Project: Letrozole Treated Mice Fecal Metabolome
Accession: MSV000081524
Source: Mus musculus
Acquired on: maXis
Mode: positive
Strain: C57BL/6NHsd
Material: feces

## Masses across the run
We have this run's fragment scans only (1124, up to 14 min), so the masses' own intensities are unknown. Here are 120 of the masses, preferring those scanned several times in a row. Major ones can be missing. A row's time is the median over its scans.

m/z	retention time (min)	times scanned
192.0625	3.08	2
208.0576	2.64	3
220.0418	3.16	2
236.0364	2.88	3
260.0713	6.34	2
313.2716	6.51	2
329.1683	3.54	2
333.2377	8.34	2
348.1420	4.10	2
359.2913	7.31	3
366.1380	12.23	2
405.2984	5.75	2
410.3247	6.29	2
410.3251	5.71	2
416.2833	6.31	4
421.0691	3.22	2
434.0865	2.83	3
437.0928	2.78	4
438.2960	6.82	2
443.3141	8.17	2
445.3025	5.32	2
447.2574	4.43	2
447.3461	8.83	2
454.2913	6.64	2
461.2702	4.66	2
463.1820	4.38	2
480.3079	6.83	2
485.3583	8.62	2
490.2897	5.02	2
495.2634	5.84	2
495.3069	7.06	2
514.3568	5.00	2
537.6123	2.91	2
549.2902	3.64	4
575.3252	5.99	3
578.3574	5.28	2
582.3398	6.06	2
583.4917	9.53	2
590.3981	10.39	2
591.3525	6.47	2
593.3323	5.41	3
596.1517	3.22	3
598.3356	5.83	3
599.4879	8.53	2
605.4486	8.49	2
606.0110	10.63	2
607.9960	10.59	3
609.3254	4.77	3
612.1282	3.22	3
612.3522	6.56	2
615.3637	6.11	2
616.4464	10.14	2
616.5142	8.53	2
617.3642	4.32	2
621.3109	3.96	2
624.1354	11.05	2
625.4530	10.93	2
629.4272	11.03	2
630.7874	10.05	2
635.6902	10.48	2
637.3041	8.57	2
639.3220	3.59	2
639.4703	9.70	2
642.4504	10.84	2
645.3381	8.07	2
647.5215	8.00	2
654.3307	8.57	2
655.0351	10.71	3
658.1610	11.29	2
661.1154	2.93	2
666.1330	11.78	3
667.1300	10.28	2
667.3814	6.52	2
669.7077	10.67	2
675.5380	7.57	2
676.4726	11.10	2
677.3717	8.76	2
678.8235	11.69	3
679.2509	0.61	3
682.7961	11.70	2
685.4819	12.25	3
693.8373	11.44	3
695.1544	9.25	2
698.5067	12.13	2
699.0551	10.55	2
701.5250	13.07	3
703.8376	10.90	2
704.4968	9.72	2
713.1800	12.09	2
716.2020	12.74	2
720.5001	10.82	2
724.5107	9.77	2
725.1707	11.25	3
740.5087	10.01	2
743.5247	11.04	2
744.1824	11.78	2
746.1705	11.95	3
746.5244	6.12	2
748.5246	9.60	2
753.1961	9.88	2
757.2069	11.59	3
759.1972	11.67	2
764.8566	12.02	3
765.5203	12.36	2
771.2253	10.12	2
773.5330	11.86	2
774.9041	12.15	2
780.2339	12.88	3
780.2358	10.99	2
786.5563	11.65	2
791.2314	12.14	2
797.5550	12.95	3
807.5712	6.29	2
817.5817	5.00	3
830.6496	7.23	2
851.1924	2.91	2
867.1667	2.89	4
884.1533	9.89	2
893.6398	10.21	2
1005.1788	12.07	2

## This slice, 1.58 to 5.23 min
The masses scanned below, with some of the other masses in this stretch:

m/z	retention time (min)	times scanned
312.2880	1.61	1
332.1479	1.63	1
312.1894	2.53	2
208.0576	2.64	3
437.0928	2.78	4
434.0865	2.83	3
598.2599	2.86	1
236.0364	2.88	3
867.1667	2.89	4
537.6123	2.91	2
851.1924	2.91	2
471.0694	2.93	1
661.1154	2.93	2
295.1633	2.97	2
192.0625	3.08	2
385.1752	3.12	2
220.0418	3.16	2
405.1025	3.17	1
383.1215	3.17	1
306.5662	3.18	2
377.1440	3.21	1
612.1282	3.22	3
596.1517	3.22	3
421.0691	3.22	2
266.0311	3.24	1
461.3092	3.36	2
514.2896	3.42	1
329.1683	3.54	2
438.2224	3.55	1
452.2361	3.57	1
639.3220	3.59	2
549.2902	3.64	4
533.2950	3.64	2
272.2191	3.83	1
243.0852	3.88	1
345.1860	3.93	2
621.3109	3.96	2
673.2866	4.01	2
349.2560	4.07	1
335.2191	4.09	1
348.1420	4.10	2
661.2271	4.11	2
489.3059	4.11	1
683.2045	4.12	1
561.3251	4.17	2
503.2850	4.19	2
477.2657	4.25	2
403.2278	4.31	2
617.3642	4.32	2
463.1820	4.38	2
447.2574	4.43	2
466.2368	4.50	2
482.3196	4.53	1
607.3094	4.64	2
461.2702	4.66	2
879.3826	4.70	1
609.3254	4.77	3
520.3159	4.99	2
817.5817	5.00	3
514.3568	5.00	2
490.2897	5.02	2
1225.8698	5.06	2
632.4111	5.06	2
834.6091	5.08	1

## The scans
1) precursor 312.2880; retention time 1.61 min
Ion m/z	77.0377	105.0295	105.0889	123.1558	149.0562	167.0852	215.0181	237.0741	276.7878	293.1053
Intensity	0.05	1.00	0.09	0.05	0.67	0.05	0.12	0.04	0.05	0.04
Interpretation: By mass alone: 105.0889 C5H13O2+, 77.0377 C6H5+. No confident formula. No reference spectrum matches.

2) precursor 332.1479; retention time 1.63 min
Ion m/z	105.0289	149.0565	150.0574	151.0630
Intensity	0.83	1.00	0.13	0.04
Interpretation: Tentative composition C18H22NO5+. Another ion of the same compound would help confirm this. Much of the strong signal is not assigned to this ion.

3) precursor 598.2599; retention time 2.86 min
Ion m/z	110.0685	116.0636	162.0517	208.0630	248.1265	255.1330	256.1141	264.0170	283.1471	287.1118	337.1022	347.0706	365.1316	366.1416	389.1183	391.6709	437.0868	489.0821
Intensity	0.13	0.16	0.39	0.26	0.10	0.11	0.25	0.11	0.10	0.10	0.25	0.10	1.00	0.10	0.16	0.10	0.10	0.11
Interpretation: No confident formula. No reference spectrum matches.

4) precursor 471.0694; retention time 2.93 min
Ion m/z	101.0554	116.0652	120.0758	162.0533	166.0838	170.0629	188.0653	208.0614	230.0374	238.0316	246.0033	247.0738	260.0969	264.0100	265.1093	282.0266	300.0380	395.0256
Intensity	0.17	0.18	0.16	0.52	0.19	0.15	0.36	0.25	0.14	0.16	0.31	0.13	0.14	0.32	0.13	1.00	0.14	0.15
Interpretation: Tentative formulas, best first: C18H19N2O11S+, score 0.32. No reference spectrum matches.

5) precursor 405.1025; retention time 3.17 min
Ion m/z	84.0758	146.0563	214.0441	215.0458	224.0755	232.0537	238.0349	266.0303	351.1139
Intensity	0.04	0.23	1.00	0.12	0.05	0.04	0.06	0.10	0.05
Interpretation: Tentative formulas, best first: C17H17N4O8+, score 0.19. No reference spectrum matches.

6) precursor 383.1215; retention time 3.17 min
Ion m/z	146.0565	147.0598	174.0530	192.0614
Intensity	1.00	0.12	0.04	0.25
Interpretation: The ion is C20H19N2O6+. Class: Indoles and derivatives.
Peaks: 174.0530 = C10H8NO2+

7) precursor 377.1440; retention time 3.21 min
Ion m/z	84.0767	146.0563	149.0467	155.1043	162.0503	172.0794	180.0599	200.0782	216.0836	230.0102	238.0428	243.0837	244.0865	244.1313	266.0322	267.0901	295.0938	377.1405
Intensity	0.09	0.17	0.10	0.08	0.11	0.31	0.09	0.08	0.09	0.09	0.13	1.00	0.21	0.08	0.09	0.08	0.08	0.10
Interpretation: Tentatively Riboflavin, Cc1cc2nc3c(=O)[nH]c(=O)nc-3n(CC(O)C(O)C(O)CO)c2cc1C (C17H20N4O6, [M+H]+). Class: Pteridines and derivatives.
Structure candidates for C17H20N4O6 [M+H]+, most likely first: Riboflavin, Cc1cc2nc3c(=O)[nH]c(=O)nc-3n(CC(O)C(O)C(O)CO)c2cc1C: 0.64; Cc1cc2nc(-c3nnco3)c(=O)n(CC(O)C(O)C(O)CO)c2cc1C: 0.08; Cc1cc2nc3[nH]c(=O)n(CC(O)C(O)C(O)CO)c(=O)c3nc2cc1C: 0.06; Cc1cccc2c1nc1c(=O)n(C)c(=O)nc-1n2CC(O)C(O)C(O)CO: 0.05; Cc1cc2nc3c(=O)[nH]c(=O)[nH]c3nc2cc1CCC(O)C(O)C(O)CO: 0.04; something else: 0.13
Peaks: 377.1405 = C17H21N4O6+ (precursor); 244.1313 = C15H18NO2+; 238.0428 = C9H8N3O5+; 216.0836 = C9H14NO5+; 200.0782 = C11H10N3O+; 180.0599 = C4H10N3O5+; 155.1043 = C9H15O2+

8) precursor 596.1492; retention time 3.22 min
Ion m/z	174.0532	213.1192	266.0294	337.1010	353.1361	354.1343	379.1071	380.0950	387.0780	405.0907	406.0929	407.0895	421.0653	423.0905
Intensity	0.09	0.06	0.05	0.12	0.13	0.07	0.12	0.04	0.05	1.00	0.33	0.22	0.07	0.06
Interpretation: Tentative composition C29H24F6NO6+.
Structure candidates for C29H23F6NO6 [M+H]+, most likely first: O=C(O)C1C2Cc3cc(OCc4cc(-c5c(F)cc(OCCC6(O)COC6)cc5F)c(C(F)(F)F)cc4F)ncc3C21: 0.22; O=C(O)C1C2CC1c1cc(OCc3cc(-c4c(F)cc(OCCC5(O)COC5)cc4F)c(C(F)(F)F)cc3F)ncc12: 0.12; something else: 0.66

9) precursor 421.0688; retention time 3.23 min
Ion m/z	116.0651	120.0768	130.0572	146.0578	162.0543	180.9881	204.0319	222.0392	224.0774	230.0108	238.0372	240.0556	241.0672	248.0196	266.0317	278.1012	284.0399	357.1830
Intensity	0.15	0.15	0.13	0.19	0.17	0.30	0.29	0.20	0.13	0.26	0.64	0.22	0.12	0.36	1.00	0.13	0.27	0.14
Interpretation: Tentative formulas, best first: C18H17N2O8S+, score 0.27. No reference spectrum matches.

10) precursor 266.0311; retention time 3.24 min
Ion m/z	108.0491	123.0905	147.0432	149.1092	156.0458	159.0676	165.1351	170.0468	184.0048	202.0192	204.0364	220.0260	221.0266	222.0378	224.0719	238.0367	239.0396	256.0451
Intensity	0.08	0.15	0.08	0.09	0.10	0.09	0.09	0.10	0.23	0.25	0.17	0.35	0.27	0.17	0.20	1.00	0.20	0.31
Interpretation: No confident formula. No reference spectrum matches.

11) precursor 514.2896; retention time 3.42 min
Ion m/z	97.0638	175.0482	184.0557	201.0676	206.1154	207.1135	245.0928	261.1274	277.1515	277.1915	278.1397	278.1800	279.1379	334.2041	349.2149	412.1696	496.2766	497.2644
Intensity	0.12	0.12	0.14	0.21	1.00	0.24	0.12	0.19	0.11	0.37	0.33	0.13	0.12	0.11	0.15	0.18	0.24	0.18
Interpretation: Neutral losses: H2O to 496.2766. Tentative formulas, best first: C28H40N3O6+, score 0.71. The first would be C28H39N3O6 as [M+H]+. Under C28H40N3O6+: fragment formulas: 496.2766 C28H38N3O5+, 412.1696 C23H26NO6+, 277.1915 C21H25+, 277.1515 C15H21N2O3+, 245.0928 C18H13O+, 207.1135 C16H15+, 206.1154 C12H16NO2+, 201.0676 C16H9+, 175.0482 C9H7N2O2+, 97.0638 C6H9O+. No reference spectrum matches.

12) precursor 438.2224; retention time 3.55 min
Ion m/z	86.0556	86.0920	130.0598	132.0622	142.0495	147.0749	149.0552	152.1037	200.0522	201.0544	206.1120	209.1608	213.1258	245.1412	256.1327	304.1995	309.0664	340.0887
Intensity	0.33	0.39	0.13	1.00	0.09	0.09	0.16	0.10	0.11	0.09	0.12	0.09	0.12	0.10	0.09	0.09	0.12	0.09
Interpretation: Tentative composition C21H32N3O7+.

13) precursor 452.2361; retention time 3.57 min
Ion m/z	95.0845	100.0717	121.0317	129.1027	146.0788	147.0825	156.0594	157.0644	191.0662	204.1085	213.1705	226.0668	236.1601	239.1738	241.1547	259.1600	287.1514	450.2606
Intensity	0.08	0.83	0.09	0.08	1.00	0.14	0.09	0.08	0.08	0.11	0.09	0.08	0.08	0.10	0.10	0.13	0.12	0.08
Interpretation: By mass alone: 146.0788 C6H12NO3+, 95.0845 C7H11+. No confident formula. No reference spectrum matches.

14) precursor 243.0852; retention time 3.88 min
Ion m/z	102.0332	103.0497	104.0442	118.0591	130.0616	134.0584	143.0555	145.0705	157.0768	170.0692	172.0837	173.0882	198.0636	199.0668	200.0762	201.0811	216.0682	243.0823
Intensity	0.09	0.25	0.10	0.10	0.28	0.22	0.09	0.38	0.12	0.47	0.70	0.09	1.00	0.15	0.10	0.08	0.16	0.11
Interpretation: Tentative composition C12H11N4O2+. The call may need more than this one scan.

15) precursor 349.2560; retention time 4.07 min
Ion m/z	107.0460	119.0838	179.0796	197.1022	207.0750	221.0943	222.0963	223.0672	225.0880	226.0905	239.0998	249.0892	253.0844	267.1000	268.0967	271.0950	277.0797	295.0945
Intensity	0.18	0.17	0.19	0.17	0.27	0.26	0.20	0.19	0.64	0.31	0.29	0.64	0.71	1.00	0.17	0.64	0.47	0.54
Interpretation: By mass alone: 119.0838 C9H11+. No confident formula. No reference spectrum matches.

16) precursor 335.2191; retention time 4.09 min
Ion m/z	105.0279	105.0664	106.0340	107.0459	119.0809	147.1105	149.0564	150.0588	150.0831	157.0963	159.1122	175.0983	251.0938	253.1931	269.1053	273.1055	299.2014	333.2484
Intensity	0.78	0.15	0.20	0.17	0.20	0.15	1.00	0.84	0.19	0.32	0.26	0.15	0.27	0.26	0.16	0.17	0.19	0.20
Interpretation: Tentative composition C20H31O4+. The call may need more than this one scan. Much of the strong signal is not assigned to this ion.

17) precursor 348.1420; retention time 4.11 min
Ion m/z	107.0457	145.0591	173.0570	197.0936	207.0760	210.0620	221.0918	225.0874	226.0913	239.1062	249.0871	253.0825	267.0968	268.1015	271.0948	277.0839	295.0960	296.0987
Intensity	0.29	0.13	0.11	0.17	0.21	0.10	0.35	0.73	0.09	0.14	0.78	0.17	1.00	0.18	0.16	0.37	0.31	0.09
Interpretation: C18H22NO6+; most likely C18H18O6 as [M+NH4]+. No structure assigned.
Peaks: 277.0839 = C18H13O3+; 271.0948 = C16H15O4+ (C2H7NO2 lost); 267.0968 = C17H15O3+; 253.0825 = C16H13O3+; 249.0871 = C17H13O2+; 225.0874 = C15H13O2+; 197.0936 = C14H13O+; 173.0570 = C11H9O2+

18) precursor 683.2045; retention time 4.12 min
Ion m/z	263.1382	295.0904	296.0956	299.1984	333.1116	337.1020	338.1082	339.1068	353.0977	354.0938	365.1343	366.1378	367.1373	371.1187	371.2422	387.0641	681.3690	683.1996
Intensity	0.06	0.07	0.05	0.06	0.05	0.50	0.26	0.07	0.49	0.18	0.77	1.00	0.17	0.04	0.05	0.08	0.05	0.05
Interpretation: Comes out with scan 17, and together they fit one molecule, C18H18O6, as [M+NH4]+ there and [2M+Na]+ here. The ion is then C36H36NaO12+.
Structure candidates for C18H18O6 [2M+Na]+, most likely first: hamiltone a, COc1ccc(C2CC(=O)c3c(cc(OC)c(O)c3OC)O2)cc1: 0.10; something else: 0.90
Peaks: 683.1996 = C36H36NaO12+ (precursor); 371.1187 = C22H20NaO4+; 338.1082 = C18H19NaO5+•; 333.1116 = C12H22NaO9+; 299.1984 = C20H27O2+; 295.0904 = C16H16NaO4+; 263.1382 = C17H20NaO+

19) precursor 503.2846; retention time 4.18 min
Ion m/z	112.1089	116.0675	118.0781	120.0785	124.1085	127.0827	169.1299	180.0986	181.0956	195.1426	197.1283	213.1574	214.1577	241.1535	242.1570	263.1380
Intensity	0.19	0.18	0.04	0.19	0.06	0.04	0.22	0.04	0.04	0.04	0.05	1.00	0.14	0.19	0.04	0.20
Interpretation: C26H39N4O6+; most likely C26H38N4O6 as [M+H]+. No structure assigned.
Peaks: 263.1380 = C17H17N3+•; 241.1535 = C12H21N2O3+; 213.1574 = C11H21N2O2+; 195.1426 = C6H19N4O3+; 181.0956 = C9H13N2O2+; 120.0785 = C8H10N+

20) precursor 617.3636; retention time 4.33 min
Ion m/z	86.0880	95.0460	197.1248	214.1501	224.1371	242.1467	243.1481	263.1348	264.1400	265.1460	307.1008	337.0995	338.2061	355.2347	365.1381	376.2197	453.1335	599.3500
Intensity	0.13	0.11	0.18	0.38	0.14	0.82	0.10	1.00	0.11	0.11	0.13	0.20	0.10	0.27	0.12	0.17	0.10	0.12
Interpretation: C31H49N6O7+; most likely C31H48N6O7 as [M+H]+. No structure assigned. Class: Polypeptides. This scan alone may not settle the call.
Peaks: 599.3500 = C31H47N6O6+ (H2O lost); 376.2197 = C20H30N3O4+; 355.2347 = C22H31N2O2+; 307.1008 = C13H15N4O5+; 265.1460 = C9H21N4O5+; 242.1467 = C11H20N3O3+; 224.1371 = C11H18N3O2+; 197.1248 = C8H15N5O+•; 95.0460 = C4H5N3+•

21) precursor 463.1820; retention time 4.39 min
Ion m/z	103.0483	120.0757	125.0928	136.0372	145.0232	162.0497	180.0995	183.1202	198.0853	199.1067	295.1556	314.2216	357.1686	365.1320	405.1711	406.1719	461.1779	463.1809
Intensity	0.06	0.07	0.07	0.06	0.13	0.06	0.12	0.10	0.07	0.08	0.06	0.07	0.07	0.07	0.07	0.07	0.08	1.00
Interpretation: Tentatively Diferuloyl putrescine, COc1cc(C=CC(=O)NCCCCNC(=O)C=Cc2ccc(O)c(OC)c2)ccc1O (C24H28N2O6, [M+Na]+).
Structure candidates for C24H28N2O6 [M+Na]+, most likely first: Diferuloyl putrescine, COc1cc(C=CC(=O)NCCCCNC(=O)C=Cc2ccc(O)c(OC)c2)ccc1O: 0.51; COc1cc(C=CC(=O)N(CCCCN)C(=O)C=Cc2ccc(O)c(OC)c2)ccc1O: 0.05; something else: 0.44
Peaks: 406.1719 = C23H27NaO5+•; 180.0995 = C10H14NO2+; 162.0497 = C7H9NNaO2+; 145.0232 = C4H5N2O4+; 136.0372 = C7H6NO2+; 125.0928 = C6H14NaO+; 103.0483 = C3H7N2O2+

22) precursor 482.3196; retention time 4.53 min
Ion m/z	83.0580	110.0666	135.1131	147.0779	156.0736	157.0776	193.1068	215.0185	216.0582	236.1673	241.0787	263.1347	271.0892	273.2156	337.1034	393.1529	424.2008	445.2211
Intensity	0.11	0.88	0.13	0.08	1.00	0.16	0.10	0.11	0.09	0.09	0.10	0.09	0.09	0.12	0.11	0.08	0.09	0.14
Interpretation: No confident formula. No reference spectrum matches.

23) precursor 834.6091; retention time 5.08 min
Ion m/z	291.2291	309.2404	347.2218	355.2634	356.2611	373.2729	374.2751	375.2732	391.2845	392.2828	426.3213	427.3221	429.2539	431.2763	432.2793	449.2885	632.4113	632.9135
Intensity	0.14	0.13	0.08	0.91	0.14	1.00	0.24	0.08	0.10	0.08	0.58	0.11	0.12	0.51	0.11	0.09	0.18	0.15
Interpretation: The ion is C48H84NO10+. Class: Steroids and steroid derivatives.
Peaks: 632.4113 = C36H58NO8+; 431.2763 = C26H39O5+; 429.2539 = C33H33+; 426.3213 = C32H42+•; 373.2729 = C27H35N+•; 309.2404 = C19H33O3+; 291.2291 = C19H31O2+

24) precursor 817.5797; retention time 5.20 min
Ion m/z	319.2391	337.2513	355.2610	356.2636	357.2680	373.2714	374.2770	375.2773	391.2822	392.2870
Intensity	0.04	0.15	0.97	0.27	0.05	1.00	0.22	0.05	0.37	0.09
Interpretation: The ion is C48H81O10+. Class: Steroids and steroid derivatives.
Peaks: 391.2822 = C24H39O4+; 373.2714 = C24H37O3+; 355.2610 = C24H35O2+; 319.2391 = C24H31+

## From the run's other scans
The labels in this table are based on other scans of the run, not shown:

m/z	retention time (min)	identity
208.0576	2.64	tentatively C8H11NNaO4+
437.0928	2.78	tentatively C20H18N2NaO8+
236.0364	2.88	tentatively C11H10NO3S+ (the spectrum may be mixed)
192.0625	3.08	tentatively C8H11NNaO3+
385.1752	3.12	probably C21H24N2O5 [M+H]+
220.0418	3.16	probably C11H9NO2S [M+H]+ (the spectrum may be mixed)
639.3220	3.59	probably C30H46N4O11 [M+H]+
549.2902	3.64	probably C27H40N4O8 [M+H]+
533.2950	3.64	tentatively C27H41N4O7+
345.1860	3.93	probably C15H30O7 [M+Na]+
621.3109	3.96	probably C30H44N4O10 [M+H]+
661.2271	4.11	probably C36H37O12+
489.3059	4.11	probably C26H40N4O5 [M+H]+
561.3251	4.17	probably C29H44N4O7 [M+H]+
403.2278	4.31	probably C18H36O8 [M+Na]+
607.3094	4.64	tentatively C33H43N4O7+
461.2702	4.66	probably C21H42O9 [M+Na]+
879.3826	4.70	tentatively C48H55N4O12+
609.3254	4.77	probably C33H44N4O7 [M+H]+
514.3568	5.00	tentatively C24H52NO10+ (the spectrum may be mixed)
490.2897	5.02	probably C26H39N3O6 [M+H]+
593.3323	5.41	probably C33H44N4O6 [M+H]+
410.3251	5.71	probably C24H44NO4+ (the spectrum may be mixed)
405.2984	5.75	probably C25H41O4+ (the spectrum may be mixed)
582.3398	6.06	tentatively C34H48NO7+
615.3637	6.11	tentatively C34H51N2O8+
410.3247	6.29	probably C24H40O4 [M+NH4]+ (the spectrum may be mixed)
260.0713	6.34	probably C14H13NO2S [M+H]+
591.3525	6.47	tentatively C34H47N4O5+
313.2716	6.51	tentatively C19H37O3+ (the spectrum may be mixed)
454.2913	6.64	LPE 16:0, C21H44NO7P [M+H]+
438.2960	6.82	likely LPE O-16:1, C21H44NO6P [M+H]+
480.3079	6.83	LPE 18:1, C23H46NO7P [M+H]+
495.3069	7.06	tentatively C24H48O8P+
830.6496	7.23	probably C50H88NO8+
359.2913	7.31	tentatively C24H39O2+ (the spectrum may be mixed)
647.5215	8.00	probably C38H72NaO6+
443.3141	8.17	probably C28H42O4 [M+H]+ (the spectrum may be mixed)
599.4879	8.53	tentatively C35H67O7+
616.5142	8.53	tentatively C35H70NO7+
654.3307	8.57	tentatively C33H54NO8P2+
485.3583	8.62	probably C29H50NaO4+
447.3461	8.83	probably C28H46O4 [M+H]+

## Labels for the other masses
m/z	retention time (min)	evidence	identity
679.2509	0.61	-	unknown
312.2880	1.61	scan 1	unknown
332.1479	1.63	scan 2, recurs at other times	tentatively C18H22NO5+ (the spectrum may be mixed) (perhaps background, or a peak's tail)
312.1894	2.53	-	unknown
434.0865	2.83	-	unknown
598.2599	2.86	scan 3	unknown
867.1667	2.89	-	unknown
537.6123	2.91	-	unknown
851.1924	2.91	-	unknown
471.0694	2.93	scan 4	unknown
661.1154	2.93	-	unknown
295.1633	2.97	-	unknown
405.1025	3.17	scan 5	unknown
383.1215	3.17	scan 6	C20H19N2O6+
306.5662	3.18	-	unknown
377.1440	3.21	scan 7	tentatively Riboflavin, C17H20N4O6 [M+H]+
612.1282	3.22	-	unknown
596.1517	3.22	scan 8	tentatively C29H24F6NO6+
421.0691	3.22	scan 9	unknown
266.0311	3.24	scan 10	unknown
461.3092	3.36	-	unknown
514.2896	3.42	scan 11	unknown
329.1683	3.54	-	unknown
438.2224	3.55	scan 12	tentatively C21H32N3O7+
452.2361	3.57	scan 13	unknown
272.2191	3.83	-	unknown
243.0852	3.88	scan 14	tentatively C12H11N4O2+
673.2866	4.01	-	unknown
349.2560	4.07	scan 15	unknown
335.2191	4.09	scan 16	tentatively C20H31O4+ (the spectrum may be mixed)
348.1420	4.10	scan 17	probably C18H18O6 [M+NH4]+
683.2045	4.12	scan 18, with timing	probably [2M+Na]+ of the molecule that gives 348.1420 (C18H18O6)
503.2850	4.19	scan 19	probably C26H38N4O6 [M+H]+
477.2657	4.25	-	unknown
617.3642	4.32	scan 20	probably C31H48N6O7 [M+H]+
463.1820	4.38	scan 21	tentatively Diferuloyl putrescine, C24H28N2O6 [M+Na]+
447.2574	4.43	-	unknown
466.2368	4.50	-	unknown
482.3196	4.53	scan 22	unknown
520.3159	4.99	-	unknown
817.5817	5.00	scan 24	C48H81O10+
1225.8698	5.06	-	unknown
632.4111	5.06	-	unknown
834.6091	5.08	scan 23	C48H84NO10+
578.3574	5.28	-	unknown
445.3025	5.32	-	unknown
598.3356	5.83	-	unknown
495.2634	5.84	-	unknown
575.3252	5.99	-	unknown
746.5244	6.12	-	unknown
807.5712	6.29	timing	probably [2M+Na]+ of the molecule that gives 410.3247 (C24H40O4)
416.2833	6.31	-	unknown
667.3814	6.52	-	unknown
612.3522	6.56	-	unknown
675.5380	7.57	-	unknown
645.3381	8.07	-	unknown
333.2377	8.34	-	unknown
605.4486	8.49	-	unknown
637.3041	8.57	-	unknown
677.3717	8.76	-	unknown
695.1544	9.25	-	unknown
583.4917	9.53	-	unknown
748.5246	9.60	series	probably a PEG-type polymer or detergent, one of a series 44.026 Da apart in neutral mass
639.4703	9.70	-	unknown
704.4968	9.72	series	probably a PEG-type polymer or detergent, one of a series 44.026 Da apart in neutral mass
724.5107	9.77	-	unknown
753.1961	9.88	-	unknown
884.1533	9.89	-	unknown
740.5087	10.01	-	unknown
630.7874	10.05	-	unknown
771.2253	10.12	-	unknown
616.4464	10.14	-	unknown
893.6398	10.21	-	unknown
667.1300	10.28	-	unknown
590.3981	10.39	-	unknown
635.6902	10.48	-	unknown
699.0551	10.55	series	probably a PEG-type polymer or detergent, one of a series 44.026 Da apart in neutral mass
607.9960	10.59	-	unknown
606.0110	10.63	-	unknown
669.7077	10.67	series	probably a PEG-type polymer or detergent, one of a series 44.026 Da apart in neutral mass
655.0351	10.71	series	probably a PEG-type polymer or detergent, one of a series 44.026 Da apart in neutral mass
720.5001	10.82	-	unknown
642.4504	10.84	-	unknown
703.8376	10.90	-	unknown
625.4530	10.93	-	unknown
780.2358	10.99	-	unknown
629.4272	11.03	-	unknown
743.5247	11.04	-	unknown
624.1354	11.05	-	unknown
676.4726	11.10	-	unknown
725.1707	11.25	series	probably a PEG-type polymer or detergent, one of a series 44.026 Da apart in neutral mass
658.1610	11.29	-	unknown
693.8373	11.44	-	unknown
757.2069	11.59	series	probably a PEG-type polymer or detergent, one of a series 44.026 Da apart in neutral mass
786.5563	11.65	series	probably a PEG-type polymer or detergent, one of a series 44.026 Da apart in neutral mass
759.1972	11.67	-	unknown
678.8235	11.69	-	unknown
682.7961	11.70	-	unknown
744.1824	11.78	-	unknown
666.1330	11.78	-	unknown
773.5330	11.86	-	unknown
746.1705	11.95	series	probably a PEG-type polymer or detergent, one of a series 44.026 Da apart in neutral mass
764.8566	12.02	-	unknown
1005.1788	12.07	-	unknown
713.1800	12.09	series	probably a PEG-type polymer or detergent, one of a series 44.026 Da apart in neutral mass
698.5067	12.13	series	probably a PEG-type polymer or detergent, one of a series 44.026 Da apart in neutral mass
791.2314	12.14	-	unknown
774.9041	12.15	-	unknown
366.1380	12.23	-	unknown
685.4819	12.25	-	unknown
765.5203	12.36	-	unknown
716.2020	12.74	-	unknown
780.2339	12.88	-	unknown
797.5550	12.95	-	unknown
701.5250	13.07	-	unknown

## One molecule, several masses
- At 4.10 min, 2 masses probably come from one molecule, C18H18O6: 348.1420 [M+NH4]+ and 683.2045 [2M+Na]+.
- At 6.29 min, 2 masses probably come from one molecule, C24H40O4: 410.3247 [M+NH4]+ and 807.5712 [2M+Na]+.